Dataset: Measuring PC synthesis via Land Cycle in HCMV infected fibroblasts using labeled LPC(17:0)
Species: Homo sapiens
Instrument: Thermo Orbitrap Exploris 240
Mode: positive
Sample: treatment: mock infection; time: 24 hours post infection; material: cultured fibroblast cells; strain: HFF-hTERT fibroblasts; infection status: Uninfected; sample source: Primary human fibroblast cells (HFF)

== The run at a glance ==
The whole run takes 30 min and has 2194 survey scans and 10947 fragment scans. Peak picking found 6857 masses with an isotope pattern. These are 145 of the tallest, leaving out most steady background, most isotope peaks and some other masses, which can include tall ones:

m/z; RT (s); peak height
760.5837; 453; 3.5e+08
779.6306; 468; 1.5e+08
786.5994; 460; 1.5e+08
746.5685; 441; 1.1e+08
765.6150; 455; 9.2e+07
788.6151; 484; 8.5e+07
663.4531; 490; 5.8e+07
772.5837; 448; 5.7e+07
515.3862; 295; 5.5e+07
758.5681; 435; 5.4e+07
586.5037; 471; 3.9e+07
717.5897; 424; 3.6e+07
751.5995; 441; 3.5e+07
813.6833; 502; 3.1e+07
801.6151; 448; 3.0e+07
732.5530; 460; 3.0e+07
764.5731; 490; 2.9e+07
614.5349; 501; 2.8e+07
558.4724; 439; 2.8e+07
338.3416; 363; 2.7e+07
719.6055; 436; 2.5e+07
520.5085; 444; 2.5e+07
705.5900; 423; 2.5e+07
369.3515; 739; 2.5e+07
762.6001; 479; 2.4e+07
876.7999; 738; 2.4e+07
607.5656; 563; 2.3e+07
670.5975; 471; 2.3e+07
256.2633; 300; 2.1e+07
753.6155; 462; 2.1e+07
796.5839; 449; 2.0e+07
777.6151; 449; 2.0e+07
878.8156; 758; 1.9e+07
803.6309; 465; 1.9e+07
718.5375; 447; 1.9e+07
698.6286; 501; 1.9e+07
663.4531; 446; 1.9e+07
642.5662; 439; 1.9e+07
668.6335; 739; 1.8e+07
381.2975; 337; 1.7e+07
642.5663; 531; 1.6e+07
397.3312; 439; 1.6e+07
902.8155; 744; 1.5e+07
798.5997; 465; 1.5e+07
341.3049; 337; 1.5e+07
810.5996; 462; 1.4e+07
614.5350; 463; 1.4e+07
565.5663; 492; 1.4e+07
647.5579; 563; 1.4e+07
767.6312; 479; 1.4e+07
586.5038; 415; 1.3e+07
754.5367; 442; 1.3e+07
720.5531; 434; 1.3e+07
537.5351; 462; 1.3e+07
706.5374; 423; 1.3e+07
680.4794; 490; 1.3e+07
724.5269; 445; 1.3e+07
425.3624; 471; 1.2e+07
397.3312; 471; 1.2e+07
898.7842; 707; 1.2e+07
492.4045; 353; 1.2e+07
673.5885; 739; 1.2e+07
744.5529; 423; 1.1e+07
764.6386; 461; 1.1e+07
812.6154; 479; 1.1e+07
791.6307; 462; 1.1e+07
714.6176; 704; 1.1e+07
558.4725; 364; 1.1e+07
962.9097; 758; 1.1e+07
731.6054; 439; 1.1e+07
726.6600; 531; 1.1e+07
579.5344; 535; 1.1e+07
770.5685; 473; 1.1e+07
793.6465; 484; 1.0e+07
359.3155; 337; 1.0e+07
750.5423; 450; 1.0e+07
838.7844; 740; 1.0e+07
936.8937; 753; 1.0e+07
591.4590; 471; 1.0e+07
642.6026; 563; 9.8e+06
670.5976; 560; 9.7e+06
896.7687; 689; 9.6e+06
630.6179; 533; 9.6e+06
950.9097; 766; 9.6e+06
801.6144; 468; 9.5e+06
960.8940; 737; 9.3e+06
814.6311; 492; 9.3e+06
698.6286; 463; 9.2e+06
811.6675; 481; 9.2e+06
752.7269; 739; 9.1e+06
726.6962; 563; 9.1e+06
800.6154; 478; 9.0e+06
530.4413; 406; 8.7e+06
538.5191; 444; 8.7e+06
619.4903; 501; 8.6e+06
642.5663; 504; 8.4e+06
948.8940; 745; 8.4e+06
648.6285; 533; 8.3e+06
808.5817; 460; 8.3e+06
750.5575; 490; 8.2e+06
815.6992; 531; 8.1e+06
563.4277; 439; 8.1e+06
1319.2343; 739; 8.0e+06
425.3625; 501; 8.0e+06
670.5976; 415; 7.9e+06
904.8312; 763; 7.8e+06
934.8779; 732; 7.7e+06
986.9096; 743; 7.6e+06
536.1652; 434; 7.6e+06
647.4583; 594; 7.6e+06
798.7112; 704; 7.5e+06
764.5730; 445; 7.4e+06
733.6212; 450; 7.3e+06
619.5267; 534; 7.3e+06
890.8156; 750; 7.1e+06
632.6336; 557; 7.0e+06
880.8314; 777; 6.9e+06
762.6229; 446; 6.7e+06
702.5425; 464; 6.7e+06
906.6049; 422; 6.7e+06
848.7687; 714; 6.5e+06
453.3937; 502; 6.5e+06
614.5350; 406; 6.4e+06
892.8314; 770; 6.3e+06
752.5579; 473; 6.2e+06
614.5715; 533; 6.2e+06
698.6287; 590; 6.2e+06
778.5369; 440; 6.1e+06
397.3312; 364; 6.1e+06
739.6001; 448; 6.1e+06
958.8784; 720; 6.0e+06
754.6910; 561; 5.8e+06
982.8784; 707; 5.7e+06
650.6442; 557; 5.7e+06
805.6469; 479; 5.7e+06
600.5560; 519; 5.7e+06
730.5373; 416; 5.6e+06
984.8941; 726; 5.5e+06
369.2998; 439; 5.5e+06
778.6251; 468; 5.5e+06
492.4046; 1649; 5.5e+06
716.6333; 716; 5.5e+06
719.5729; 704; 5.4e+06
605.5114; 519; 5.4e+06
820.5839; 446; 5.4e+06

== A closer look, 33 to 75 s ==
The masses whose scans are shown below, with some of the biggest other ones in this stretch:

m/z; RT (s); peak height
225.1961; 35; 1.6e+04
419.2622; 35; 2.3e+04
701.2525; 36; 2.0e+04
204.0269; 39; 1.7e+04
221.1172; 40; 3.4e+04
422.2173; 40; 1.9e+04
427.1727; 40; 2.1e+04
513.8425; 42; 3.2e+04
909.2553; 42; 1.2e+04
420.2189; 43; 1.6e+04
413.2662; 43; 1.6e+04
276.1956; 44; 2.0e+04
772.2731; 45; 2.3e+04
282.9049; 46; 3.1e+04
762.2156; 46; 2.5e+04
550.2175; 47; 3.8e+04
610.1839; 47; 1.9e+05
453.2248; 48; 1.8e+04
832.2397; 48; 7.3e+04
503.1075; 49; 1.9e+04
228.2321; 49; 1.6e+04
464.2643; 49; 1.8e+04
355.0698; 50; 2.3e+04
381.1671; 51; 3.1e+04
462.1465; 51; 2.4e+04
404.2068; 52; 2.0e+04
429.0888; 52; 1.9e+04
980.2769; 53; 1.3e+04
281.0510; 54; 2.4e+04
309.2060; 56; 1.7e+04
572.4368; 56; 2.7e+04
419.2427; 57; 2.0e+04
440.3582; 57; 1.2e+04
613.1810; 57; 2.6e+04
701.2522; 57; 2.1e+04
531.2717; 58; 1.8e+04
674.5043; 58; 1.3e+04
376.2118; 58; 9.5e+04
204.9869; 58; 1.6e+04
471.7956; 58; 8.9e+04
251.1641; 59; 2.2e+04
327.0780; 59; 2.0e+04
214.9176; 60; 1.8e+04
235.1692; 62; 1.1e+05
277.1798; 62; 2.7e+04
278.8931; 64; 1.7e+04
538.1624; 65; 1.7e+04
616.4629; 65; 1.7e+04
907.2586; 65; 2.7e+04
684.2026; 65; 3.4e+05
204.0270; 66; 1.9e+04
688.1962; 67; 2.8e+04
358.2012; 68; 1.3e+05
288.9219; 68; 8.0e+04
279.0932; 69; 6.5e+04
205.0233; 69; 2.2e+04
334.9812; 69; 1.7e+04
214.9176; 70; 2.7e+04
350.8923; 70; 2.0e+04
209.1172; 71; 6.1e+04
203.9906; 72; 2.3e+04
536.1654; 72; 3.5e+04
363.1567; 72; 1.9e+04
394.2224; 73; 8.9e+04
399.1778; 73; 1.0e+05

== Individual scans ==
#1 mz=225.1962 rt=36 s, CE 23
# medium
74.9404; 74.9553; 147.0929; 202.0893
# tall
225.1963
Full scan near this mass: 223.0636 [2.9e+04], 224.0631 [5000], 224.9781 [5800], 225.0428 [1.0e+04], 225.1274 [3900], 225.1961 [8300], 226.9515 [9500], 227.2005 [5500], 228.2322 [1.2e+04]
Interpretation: Tentative composition C13H25N2O+. The spectrum may be mixed.

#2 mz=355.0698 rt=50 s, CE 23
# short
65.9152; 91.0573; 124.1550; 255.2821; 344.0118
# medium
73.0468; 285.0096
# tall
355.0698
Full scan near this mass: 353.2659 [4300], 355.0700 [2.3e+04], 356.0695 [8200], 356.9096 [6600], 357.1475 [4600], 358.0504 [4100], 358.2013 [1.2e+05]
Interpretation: Likely siloxane background ion.

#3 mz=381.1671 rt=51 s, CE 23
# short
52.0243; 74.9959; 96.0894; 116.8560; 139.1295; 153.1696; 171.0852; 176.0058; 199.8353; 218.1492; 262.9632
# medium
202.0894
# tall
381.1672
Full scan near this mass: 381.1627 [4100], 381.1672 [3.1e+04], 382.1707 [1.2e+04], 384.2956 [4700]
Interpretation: Tentative composition C21H26NaO5+. Another ion of the same compound would help confirm this.

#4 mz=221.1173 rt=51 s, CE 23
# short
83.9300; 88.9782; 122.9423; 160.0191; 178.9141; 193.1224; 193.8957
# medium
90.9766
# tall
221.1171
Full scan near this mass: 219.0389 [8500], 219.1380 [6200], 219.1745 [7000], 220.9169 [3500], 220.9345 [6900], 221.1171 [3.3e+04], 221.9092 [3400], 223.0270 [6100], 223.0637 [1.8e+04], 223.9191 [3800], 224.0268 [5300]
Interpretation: Tentative composition C13H17O3+. Possibly formed in the source.

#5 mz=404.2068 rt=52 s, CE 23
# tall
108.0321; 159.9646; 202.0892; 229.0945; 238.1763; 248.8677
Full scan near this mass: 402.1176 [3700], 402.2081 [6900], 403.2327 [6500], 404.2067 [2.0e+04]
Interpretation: Tentative composition C22H30NO6+. This scan alone may not settle the call. Much of the strong signal is not assigned to this ion.

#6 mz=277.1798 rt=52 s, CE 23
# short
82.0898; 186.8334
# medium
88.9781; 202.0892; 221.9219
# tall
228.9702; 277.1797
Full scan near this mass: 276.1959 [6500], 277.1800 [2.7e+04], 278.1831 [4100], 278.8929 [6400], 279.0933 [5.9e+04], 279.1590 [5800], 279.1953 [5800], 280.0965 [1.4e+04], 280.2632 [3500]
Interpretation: Tentative composition C17H25O3+. This scan alone may not settle the call.

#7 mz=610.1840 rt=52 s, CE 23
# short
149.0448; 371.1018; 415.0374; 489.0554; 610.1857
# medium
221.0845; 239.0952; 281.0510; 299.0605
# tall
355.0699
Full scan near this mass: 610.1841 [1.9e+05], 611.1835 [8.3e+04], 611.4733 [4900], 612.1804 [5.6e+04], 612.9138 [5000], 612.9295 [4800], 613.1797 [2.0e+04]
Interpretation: Likely siloxane background ion.

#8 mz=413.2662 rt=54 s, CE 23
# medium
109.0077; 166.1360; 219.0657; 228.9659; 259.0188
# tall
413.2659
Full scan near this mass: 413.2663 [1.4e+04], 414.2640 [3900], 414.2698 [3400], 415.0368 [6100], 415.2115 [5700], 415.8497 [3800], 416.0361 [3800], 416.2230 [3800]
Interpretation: Tentative composition C24H38NaO4+.

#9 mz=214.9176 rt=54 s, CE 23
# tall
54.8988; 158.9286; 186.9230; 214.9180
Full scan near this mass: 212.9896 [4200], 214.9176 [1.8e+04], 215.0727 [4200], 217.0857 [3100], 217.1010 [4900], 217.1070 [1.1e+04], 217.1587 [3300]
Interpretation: Tentative composition C5HClNaO4S+. This scan alone may not settle the call.
Peak formulas, by exact mass:
  214.9180 C5HClNaO4S+ (precursor)
  186.9230 C4HClNaO3S+ loss of CO
  158.9286 C3HClNaO2S+ loss of C2O2

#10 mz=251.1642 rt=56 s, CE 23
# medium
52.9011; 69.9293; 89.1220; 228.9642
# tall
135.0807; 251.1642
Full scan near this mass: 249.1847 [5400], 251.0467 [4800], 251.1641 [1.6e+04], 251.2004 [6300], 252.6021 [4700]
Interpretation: Tentative composition C15H23O3+.

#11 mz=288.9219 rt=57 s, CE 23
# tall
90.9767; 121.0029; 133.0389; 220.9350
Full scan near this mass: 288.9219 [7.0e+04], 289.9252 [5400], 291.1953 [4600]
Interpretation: Likely inorganic or metal-containing ion. This scan alone may not settle the call.

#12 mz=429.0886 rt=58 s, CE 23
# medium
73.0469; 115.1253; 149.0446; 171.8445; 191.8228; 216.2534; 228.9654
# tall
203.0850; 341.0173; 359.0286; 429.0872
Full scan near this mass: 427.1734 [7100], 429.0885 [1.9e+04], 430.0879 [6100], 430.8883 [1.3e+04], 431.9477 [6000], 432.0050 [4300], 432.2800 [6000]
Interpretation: Likely siloxane background ion.

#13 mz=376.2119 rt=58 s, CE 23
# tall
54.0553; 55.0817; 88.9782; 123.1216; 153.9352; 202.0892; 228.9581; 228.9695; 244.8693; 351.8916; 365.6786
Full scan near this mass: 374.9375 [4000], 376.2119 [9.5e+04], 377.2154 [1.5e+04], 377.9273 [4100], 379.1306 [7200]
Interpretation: Tentative composition C21H30NO5+. This scan alone may not settle the call. Much of the strong signal is not assigned to this ion.

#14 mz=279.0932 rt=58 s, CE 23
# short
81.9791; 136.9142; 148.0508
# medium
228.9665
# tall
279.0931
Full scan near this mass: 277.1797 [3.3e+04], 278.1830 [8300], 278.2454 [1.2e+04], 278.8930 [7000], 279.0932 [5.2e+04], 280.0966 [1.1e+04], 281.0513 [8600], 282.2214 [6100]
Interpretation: Tentative composition C8H15N4O7+. This scan alone may not settle the call.

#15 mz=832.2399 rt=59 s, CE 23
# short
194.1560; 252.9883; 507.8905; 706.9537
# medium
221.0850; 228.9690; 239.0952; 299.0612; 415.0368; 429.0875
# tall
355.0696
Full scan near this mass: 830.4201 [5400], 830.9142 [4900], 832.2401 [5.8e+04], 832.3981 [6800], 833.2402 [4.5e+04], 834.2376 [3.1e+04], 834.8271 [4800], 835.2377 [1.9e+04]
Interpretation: Likely siloxane background ion.

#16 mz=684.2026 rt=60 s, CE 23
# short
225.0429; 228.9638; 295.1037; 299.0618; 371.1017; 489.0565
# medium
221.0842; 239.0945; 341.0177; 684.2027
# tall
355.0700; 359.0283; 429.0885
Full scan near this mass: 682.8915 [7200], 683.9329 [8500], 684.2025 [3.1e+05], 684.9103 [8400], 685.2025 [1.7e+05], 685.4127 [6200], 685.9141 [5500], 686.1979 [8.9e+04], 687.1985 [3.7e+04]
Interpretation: Likely siloxane background ion.

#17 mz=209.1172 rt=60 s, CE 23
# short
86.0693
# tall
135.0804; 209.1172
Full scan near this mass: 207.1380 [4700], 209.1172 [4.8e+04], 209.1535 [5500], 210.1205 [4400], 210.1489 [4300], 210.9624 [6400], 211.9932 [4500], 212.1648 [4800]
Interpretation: The ion is C12H17O3+. This scan alone may not settle the call.
Peak formulas, by exact mass:
  209.1172 C12H17O3+ (precursor)
  135.0804 C9H11O+ loss of C3H6O2

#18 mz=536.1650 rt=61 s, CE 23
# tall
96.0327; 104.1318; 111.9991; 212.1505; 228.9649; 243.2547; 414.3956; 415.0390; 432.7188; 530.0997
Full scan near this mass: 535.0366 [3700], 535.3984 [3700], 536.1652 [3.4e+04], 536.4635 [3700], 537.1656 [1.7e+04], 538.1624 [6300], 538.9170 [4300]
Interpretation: Likely siloxane background ion. This scan alone may not settle the call.

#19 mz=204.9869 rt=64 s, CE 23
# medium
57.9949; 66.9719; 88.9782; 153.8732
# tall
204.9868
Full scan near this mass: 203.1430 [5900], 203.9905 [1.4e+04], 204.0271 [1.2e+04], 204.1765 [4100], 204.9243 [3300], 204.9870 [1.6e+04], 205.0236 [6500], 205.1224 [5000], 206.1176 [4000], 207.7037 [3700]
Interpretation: Likely inorganic or metal-containing ion.

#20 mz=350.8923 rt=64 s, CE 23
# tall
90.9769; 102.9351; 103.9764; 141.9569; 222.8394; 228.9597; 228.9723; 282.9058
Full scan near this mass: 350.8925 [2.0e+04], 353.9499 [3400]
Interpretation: Likely inorganic or metal-containing ion.

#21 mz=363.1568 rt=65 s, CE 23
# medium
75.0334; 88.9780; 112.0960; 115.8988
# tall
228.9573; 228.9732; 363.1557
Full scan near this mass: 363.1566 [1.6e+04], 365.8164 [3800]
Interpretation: Tentative composition C21H24NaO4+. Another ion of the same compound would help confirm this. Much of the strong signal is not assigned to this ion.

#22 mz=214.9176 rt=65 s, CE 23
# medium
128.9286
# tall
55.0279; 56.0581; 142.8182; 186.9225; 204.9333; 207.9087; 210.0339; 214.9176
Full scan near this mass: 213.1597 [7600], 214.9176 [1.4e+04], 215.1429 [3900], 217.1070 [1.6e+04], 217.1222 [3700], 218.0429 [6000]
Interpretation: Likely inorganic or metal-containing ion.

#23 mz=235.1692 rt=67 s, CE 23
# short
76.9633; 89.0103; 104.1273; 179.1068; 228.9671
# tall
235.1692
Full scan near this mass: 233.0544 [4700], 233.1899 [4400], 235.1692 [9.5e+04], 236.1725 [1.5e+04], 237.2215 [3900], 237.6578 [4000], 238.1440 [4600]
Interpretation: Tentative composition C15H23O2+.

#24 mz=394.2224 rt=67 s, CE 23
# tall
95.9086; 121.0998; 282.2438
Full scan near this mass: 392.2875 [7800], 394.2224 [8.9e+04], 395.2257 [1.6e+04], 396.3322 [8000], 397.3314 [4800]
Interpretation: Tentative composition C21H32NO6+. This scan alone may not settle the call.

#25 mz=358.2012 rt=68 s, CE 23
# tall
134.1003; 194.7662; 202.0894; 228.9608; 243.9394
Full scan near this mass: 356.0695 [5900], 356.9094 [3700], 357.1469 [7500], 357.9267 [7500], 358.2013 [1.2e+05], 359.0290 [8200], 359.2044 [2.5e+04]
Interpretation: Tentative composition C21H28NO4+. This scan alone may not settle the call. Much of the strong signal is not assigned to this ion.

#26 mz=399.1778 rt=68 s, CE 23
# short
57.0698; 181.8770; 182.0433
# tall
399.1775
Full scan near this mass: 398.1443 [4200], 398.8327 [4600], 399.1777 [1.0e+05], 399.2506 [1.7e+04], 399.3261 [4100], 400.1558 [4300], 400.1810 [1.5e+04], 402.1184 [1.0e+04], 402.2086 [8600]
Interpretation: Tentative composition C21H28NaO6+. Another ion of the same compound would help confirm this.

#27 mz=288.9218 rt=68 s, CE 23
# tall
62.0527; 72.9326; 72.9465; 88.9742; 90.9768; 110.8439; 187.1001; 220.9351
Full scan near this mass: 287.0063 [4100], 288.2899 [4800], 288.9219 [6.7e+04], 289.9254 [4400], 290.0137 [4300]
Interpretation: Likely inorganic or metal-containing ion.

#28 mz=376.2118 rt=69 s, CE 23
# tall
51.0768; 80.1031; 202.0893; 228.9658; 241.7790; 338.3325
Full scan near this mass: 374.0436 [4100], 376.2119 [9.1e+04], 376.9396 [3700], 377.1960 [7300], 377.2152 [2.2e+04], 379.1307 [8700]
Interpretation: Tentative composition C21H30NO5+. This scan alone may not settle the call. Much of the strong signal is not assigned to this ion.

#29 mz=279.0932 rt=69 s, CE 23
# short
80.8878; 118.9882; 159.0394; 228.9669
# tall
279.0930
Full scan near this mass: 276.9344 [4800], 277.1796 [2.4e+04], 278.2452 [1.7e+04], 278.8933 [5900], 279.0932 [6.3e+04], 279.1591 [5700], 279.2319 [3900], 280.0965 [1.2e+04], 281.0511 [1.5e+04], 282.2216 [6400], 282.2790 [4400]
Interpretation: Tentative composition C8H15N4O7+.

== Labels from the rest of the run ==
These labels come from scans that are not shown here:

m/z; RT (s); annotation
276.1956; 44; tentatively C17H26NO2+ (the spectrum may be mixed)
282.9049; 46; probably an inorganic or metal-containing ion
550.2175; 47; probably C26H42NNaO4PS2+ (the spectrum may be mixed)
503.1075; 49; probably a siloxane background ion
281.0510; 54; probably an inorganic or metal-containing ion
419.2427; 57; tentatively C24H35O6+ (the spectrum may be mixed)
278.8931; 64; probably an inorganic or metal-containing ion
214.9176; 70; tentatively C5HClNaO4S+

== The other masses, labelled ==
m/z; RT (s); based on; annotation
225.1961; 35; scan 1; tentatively C13H25N2O+ (the spectrum may be mixed)
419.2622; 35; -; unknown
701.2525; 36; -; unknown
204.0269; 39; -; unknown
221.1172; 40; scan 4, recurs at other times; tentatively C13H17O3+ (perhaps background, or a peak's tail)
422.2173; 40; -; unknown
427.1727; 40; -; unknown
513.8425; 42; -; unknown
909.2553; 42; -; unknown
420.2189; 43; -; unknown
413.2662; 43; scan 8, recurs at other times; tentatively C24H38NaO4+ (perhaps background, or a peak's tail)
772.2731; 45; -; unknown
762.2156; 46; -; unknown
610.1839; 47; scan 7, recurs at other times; probably a siloxane background ion (perhaps background, or a peak's tail)
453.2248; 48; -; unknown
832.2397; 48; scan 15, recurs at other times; probably a siloxane background ion (perhaps background, or a peak's tail)
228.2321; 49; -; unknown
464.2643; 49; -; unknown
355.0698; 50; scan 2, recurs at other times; probably a siloxane background ion (perhaps background, or a peak's tail)
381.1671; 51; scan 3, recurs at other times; tentatively C21H26NaO5+ (perhaps background, or a peak's tail)
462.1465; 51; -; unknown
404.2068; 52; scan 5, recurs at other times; tentatively C22H30NO6+ (the spectrum may be mixed) (perhaps background, or a peak's tail)
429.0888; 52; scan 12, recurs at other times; probably a siloxane background ion (perhaps background, or a peak's tail)
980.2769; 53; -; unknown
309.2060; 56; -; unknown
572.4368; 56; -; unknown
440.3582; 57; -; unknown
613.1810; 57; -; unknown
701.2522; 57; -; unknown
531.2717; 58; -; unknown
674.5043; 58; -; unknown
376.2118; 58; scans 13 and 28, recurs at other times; tentatively C21H30NO5+ (the spectrum may be mixed) (perhaps background, or a peak's tail)
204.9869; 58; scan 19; probably an inorganic or metal-containing ion
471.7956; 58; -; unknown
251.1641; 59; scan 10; tentatively C15H23O3+
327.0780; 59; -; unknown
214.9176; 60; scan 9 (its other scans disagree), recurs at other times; tentatively C5HClNaO4S+ (perhaps background, or a peak's tail)
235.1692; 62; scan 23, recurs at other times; tentatively C15H23O2+ (perhaps background, or a peak's tail)
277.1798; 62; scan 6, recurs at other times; tentatively C17H25O3+ (perhaps background, or a peak's tail)
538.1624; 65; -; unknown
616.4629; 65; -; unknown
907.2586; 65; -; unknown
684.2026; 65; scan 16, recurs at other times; probably a siloxane background ion (perhaps background, or a peak's tail)
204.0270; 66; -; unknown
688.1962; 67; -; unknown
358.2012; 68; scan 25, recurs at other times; tentatively C21H28NO4+ (the spectrum may be mixed) (perhaps background, or a peak's tail)
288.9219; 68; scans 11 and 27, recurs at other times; probably an inorganic or metal-containing ion (perhaps background, or a peak's tail)
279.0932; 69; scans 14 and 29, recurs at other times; tentatively C8H15N4O7+ (perhaps background, or a peak's tail)
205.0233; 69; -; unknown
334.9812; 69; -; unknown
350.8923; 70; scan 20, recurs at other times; probably an inorganic or metal-containing ion (perhaps background, or a peak's tail)
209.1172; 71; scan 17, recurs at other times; probably C12H17O3+ (perhaps background, or a peak's tail)
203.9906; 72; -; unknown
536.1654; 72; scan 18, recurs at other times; probably a siloxane background ion (perhaps background, or a peak's tail)
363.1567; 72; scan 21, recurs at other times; tentatively C21H24NaO4+ (the spectrum may be mixed) (perhaps background, or a peak's tail)
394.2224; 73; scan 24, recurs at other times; tentatively C21H32NO6+ (perhaps background, or a peak's tail)
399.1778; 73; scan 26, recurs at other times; tentatively C21H28NaO6+ (perhaps background, or a peak's tail)